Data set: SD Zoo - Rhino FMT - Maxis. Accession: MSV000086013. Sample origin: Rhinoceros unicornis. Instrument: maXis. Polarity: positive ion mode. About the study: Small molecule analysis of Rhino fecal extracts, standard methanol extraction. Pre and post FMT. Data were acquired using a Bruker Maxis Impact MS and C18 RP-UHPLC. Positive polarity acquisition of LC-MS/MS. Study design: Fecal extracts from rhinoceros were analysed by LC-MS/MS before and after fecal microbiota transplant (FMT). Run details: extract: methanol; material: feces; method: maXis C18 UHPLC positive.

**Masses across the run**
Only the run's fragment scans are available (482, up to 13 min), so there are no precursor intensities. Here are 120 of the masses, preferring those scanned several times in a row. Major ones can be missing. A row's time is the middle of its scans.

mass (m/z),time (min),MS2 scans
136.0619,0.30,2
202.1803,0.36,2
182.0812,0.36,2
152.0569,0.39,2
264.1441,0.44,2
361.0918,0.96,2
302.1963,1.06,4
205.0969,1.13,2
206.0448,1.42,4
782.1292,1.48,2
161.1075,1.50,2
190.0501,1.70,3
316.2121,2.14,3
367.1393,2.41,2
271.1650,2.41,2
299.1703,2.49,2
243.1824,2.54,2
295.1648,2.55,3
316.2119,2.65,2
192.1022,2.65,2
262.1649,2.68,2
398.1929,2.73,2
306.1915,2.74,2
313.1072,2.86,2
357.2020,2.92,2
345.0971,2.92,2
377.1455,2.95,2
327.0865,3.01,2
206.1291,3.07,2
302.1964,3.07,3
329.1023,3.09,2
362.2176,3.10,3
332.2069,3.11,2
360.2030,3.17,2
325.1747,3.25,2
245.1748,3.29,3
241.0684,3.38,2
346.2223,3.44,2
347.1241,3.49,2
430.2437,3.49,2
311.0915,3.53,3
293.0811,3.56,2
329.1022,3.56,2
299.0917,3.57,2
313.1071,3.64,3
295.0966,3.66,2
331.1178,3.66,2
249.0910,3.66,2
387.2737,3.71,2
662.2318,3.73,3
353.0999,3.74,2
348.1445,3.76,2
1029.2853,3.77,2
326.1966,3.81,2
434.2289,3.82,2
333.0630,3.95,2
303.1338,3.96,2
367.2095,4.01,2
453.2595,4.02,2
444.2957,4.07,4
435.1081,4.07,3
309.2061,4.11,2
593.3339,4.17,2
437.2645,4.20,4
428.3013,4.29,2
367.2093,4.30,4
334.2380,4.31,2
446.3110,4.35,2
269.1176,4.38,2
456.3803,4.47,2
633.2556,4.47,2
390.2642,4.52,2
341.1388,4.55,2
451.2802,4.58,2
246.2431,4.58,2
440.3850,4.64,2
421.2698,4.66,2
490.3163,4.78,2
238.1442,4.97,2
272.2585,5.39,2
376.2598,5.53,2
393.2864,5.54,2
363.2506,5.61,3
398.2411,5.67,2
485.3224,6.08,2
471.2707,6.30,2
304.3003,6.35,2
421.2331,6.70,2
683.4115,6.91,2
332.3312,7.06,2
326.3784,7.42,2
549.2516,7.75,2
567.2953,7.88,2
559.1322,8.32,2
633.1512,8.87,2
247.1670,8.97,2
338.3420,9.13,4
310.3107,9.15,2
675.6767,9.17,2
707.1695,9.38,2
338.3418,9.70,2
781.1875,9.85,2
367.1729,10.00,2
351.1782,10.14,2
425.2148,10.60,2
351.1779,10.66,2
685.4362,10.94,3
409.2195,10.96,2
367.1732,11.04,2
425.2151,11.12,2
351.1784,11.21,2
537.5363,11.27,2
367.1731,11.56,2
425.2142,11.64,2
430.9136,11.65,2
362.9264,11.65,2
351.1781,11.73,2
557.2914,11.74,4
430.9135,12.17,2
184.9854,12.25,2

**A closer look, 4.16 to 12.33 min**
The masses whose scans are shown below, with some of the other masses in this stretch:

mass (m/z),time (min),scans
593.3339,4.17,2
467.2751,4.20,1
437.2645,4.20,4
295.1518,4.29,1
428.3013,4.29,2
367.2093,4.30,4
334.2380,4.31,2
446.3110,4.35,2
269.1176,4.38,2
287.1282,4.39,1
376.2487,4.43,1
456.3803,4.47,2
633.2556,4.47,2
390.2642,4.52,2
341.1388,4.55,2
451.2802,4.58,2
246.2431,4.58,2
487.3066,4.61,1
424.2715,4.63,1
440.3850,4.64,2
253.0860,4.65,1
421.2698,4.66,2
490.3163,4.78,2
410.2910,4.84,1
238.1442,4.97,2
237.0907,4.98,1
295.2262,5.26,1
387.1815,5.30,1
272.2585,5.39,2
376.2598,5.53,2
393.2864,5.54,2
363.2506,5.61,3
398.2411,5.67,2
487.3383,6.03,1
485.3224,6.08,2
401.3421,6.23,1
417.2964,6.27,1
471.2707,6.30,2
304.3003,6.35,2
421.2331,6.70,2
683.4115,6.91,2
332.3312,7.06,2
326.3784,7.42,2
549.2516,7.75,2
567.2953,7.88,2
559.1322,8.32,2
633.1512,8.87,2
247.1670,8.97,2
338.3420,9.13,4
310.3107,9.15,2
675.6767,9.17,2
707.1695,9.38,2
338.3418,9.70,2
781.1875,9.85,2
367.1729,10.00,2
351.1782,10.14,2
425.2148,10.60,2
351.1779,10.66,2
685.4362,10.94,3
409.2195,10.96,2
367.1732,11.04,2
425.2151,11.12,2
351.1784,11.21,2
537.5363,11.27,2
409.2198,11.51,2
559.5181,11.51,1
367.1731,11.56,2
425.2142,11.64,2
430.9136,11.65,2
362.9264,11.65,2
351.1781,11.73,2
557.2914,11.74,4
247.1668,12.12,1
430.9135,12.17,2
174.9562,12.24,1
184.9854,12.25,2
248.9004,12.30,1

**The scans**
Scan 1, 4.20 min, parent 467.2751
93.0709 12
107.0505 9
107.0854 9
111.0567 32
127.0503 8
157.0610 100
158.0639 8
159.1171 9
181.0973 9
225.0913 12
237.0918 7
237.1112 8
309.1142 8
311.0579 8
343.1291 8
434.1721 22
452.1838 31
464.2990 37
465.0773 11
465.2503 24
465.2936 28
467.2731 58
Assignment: Best ion formula, uncertain: C24H39N2O7+.

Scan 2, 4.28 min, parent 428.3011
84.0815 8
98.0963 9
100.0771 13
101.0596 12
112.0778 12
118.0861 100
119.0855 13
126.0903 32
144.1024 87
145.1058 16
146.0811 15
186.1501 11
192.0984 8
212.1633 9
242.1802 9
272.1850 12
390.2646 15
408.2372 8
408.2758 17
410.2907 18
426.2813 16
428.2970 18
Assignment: The ion is C23H42NO6+.

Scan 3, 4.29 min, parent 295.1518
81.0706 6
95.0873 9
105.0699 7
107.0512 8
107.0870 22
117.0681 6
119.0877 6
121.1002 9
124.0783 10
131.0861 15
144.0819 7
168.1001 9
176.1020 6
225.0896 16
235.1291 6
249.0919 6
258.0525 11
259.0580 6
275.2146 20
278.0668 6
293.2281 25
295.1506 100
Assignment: Best ion formula, uncertain: C14H24NaO5+. This spectrum alone may not be enough to confirm it.

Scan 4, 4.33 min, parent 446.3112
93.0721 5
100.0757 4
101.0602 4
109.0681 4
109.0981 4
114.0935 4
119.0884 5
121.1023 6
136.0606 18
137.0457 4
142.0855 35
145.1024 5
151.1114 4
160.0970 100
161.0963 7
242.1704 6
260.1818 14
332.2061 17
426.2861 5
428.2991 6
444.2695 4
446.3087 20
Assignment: The ion is C23H44NO7+. This ion alone may not settle the call.

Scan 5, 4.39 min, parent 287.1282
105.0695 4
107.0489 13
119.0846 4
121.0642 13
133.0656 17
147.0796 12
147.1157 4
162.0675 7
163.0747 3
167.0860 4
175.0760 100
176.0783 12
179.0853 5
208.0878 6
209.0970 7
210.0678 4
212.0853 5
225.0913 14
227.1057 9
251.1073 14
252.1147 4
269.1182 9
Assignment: The ion is C17H19O4+. This ion alone may not settle the call.

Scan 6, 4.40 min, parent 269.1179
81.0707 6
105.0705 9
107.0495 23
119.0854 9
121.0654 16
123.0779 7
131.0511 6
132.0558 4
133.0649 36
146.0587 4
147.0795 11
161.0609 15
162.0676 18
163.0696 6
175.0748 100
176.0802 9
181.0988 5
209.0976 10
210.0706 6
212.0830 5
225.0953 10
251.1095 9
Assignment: The ion is C17H17O3+.

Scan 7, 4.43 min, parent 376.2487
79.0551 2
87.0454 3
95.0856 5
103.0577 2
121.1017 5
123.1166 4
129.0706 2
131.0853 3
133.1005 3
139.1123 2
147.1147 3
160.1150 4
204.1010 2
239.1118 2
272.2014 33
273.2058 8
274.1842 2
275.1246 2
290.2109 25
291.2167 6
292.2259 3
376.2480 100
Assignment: The ion is C22H34NO4+.
Ranked candidates:
- 4'-oxomacrophorin A, C=C1CCC2C(C)(C)CCCC2(C)C1CC12OC1C(=O)C(CO)=CC2=O as [M+NH4]+ (0.08)
- CC12CCC(=O)NC1CC(C(=O)O)C1C2CCC2(C)C(OC3CC3)CCC12 as [M+H]+ (0.03)
- something else (0.89)

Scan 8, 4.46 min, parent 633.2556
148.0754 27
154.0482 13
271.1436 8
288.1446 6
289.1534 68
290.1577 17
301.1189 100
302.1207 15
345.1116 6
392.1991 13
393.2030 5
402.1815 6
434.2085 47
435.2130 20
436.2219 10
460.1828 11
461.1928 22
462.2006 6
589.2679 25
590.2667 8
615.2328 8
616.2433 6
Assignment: Ion C33H37N4O9+, likely [M+H]+ of C33H36N4O9; structure open. Class: Tetrapyrroles and derivatives.

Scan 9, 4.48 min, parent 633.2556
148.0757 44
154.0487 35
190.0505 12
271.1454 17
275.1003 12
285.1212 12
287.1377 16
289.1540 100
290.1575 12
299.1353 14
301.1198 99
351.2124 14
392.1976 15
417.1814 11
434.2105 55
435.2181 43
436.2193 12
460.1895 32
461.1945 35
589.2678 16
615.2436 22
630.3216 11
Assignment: Ion C33H37N4O9+, likely [M+H]+ of C33H36N4O9; structure open. Class: Tetrapyrroles and derivatives.

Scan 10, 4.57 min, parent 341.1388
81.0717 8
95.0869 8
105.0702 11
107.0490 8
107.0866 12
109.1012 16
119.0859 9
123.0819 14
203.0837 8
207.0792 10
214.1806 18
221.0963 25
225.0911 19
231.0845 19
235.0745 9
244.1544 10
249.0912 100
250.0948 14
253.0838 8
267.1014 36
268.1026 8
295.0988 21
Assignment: The ion is C20H21O5+.
Ranked candidates for C20H20O5 [M+H]+:
- 3-[6-(3-ethoxy-3-oxopropyl)dibenzofuran-4-yl]propanoic acid, CCOC(=O)CCc1cccc2c1oc1c(CCC(=O)O)cccc12 (0.14)
- CCOC1(C)c2ccc3c(c2CCC1O)C(=O)C(=O)c1c(C)coc1-3 (0.11)
- COC(=O)C1(C(=O)OC)Cc2cc(C)c(O)c(-c3ccccc3)c2C1 (0.03)
- something else (0.72)

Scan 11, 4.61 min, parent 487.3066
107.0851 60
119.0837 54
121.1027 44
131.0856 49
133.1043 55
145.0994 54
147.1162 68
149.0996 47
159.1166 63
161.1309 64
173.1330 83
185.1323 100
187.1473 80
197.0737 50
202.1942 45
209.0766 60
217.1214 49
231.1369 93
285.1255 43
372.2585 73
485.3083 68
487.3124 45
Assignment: Best ion formula, uncertain: C29H43O6+.

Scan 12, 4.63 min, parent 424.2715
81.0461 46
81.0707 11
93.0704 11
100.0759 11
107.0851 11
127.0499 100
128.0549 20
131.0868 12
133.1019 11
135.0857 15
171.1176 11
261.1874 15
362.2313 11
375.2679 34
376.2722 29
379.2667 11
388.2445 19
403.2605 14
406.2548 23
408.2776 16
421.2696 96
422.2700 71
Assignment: Low-mass fragments fit 171.1176 C13H15+, 133.1019 C10H13+, 127.0499 C5H7N2O2+, 100.0759 C5H10NO+, 93.0704 C7H9+.

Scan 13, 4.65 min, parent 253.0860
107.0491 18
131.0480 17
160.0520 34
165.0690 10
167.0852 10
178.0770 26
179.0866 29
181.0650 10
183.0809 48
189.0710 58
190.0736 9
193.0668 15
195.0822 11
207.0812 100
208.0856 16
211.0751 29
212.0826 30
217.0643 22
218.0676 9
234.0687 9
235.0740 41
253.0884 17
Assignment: The ion is C16H13O3+.

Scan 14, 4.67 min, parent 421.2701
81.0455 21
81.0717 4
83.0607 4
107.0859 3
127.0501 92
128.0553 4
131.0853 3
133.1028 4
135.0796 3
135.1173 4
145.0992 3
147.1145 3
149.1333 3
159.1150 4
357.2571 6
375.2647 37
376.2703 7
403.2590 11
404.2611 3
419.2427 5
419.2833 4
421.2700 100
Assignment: The ion is C23H37N2O5+.

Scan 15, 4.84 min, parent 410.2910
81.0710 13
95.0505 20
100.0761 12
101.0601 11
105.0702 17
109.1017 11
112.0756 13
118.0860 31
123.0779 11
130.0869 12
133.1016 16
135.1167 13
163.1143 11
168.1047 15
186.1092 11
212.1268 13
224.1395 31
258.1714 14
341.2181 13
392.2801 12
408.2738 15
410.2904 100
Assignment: Mass differences fit H2O to 392.2801. Best ion formula, uncertain: C23H40NO5+.

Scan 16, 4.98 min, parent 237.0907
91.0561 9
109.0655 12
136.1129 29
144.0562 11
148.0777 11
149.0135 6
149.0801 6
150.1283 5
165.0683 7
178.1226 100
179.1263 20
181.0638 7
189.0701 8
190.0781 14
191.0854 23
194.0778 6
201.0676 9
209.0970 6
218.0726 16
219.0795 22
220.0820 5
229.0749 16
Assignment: Mass differences fit H2O to 219.0795, CH2O2 to 191.0854. Low-mass fragments fit 144.0562 C8H6N3+.

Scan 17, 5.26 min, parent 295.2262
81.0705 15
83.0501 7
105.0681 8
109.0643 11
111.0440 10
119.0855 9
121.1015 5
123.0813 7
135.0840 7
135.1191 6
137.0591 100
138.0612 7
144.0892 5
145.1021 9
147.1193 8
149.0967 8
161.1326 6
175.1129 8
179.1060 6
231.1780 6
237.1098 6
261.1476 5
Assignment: Best ion formula, uncertain: C18H31O3+. This scan alone may not settle the call.

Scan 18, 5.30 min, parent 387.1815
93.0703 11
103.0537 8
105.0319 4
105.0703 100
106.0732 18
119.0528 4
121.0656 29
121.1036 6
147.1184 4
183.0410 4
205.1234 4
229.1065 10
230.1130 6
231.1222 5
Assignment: Ion C22H27O6+, likely [M+H]+ of C22H26O6; structure open.
Ranked candidates for C22H26O6 [M+H]+:
- Cc1ccc(C2OC3COC(c4ccc(C)cc4)OC3C(C(O)CO)O2)cc1 (0.51)
- Cc1ccc(C2OCC(C3OC(c4ccc(C)cc4)OC3C(O)CO)O2)cc1 (0.05)
- Cc1ccc(C2OCC(C(O)C(O)C3COC(c4ccc(C)cc4)O3)O2)cc1 (0.04)
- something else (0.40)

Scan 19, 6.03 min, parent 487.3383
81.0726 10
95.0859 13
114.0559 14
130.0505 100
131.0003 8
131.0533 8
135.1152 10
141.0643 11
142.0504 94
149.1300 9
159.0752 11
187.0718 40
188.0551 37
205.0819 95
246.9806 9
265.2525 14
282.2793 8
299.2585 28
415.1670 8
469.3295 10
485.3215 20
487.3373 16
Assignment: Ion C25H47N2O7+, likely [M+H]+ of C25H46N2O7; structure open. Class: Carboxylic acids and derivatives.
Ranked candidates for C25H46N2O7 [M+H]+:
- CCCCCCC(O)CCCCCCCCCCC(=O)NC(CCC(=O)NCC(=O)O)C(=O)O (in silico) (0.17)
- something else (0.83)

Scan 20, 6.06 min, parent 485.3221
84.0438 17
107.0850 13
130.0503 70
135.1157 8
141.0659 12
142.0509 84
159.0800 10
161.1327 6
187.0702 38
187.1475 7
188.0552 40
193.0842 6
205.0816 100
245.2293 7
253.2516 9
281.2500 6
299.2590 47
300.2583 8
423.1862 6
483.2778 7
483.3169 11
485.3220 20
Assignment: Ion C25H45N2O7+, likely [M+H]+ of C25H44N2O7; structure open. Class: Carboxylic acids and derivatives.

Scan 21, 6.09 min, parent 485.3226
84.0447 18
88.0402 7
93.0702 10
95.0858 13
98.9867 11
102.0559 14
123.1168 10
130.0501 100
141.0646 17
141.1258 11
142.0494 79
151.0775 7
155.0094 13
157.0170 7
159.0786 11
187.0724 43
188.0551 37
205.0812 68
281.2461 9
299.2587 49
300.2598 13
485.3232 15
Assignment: Ion C25H45N2O7+, likely [M+H]+ of C25H44N2O7; structure open. Class: Carboxylic acids and derivatives.

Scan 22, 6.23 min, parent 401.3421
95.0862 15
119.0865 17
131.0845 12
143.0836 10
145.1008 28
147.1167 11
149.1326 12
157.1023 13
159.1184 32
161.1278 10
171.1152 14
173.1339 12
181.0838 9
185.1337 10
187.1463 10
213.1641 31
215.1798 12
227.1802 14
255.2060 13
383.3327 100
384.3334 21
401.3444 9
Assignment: Mass differences fit H2O to 383.3327. Low-mass fragments fit 149.1326 C11H17+, 147.1167 C11H15+.

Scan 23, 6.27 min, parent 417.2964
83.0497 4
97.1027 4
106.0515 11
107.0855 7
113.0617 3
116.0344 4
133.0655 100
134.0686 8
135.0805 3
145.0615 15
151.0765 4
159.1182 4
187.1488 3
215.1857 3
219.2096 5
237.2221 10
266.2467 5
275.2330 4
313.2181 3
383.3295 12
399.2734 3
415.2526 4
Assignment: Low-mass fragments fit 145.0615 C5H9N2O3+, 107.0855 C8H11+. Ranked ion formulas (unconfirmed): C21H41N2O6+ 0.32.

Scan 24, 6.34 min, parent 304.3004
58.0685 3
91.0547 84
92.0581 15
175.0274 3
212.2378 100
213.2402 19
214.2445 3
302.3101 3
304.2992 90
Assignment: Benzododecinium, CCCCCCCCCCCC[N+](C)(C)Cc1ccccc1 or a close isomer (C21H38N, [M]+). Class: Benzene and substituted derivatives.

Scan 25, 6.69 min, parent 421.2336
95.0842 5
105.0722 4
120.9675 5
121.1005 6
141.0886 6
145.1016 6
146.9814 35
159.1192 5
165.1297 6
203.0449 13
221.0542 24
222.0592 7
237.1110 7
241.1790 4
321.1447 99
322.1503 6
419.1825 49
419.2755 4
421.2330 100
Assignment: Ion C18H39NaO7P+, likely [M+Na]+ of C18H39O7P; structure open. Class: Organic phosphoric acids and derivatives.
Ranked candidates for C18H39O7P [M+Na]+:
- Tri(butoxyethyl)phosphate, CCCCOCCOP(=O)(OCCOCCCC)OCCOCCCC (0.16)
- something else (0.84)

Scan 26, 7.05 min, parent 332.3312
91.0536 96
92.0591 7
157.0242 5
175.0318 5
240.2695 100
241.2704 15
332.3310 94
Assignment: Benzyl-dimethyl-tetradecylammonium, CCCCCCCCCCCCCC[N+](C)(C)Cc1ccccc1 or a close isomer (C23H42N, [M]+). Class: Benzene and substituted derivatives.

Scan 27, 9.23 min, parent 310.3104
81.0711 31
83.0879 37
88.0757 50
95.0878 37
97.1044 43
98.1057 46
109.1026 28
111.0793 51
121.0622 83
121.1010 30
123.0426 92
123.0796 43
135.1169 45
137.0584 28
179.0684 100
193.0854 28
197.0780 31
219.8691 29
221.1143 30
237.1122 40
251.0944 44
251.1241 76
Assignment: Best ion formula, uncertain: C20H40NO+. May be an in-source fragment. Some main peaks are unassigned, so the spectrum may be mixed.

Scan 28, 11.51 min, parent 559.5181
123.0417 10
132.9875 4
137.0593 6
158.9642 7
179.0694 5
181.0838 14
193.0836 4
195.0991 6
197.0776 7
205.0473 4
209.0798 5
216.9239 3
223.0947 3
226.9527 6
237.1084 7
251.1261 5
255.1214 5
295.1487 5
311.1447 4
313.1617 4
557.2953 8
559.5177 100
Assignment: Best ion formula, uncertain: C34H68N2NaO2+. This ion alone may not settle the call.

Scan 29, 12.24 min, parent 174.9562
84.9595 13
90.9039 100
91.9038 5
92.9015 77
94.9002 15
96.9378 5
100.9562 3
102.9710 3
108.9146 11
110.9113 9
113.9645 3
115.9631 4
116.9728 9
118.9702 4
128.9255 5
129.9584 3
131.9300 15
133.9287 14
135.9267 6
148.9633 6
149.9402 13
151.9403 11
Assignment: Likely inorganic or metal-containing ion.

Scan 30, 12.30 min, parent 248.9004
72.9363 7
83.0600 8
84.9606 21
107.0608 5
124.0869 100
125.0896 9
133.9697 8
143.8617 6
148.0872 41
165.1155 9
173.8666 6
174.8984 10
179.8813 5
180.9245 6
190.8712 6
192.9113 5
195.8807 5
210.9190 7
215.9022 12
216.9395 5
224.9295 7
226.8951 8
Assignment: No annotation.

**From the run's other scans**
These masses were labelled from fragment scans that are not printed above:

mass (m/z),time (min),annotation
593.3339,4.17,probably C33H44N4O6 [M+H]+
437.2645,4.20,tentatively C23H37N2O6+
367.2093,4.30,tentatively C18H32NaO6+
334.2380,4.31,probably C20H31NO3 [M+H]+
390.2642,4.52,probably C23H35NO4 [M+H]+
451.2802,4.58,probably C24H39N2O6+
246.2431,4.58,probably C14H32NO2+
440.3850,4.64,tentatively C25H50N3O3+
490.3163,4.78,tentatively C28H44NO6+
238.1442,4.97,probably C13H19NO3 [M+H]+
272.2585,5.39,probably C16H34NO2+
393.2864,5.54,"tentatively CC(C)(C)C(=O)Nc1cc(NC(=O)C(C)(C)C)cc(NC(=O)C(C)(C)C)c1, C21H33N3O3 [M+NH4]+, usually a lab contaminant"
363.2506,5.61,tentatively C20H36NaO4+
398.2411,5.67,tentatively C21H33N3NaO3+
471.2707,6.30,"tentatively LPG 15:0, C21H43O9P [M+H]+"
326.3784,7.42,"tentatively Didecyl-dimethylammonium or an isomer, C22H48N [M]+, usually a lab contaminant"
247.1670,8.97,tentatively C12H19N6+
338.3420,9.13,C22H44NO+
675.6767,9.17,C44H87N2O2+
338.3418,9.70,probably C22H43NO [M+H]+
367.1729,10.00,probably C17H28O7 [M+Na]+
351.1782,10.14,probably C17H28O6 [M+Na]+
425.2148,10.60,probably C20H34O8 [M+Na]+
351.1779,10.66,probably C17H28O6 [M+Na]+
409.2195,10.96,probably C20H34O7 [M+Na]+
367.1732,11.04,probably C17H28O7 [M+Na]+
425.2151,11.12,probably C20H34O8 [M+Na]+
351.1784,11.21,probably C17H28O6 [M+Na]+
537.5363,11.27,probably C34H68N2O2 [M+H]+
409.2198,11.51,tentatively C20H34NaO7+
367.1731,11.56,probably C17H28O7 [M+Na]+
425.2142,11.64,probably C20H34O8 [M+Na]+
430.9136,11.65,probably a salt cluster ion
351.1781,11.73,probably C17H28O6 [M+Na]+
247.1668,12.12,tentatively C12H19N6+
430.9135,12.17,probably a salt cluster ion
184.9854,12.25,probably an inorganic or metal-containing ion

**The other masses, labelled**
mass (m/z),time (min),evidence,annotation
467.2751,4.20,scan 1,tentatively C24H39N2O7+
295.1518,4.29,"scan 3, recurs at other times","tentatively C14H24NaO5+ (perhaps background, or a peak's tail)"
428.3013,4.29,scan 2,C23H42NO6+
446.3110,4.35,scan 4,probably C23H44NO7+
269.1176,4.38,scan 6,C17H17O3+
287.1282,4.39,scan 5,probably C17H19O4+
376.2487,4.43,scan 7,C22H34NO4+
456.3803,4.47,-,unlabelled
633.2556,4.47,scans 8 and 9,probably C33H36N4O9 [M+H]+
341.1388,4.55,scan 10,C20H21O5+
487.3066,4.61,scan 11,tentatively C29H43O6+
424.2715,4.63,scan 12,unlabelled
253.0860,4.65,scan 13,C16H13O3+
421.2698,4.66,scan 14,C23H37N2O5+
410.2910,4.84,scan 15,tentatively C23H40NO5+
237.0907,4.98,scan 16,unlabelled
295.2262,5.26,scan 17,tentatively C18H31O3+
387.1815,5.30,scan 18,probably C22H26O6 [M+H]+
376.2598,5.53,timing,"probably [M+H]+ of the molecule that gives 393.2864 (C21H33N3O3), usually a lab contaminant"
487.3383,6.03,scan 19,probably C25H46N2O7 [M+H]+
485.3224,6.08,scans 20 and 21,probably C25H44N2O7 [M+H]+
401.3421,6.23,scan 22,unlabelled
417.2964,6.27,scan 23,unlabelled
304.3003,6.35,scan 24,"Benzododecinium or an isomer, C21H38N [M]+, usually a lab contaminant"
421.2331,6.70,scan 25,probably C18H39O7P [M+Na]+
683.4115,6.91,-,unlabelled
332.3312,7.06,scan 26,"Benzyl-dimethyl-tetradecylammonium or an isomer, C23H42N [M]+, usually a lab contaminant"
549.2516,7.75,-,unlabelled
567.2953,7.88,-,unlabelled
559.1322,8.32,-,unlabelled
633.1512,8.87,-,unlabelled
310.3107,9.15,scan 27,tentatively C20H40NO+ (the spectrum may be mixed)
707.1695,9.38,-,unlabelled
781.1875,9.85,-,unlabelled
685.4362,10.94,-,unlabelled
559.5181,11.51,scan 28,tentatively C34H68N2NaO2+
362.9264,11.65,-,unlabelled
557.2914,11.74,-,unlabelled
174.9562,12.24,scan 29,probably an inorganic or metal-containing ion
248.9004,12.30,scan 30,unlabelled

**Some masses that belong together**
- At 5.54 min, 2 masses probably come from one molecule, tentatively CC(C)(C)C(=O)Nc1cc(NC(=O)C(C)(C)C)cc(NC(=O)C(C)(C)C)c1 (C21H33N3O3), usually a lab contaminant: 393.2864 [M+NH4]+ and 376.2598 [M+H]+.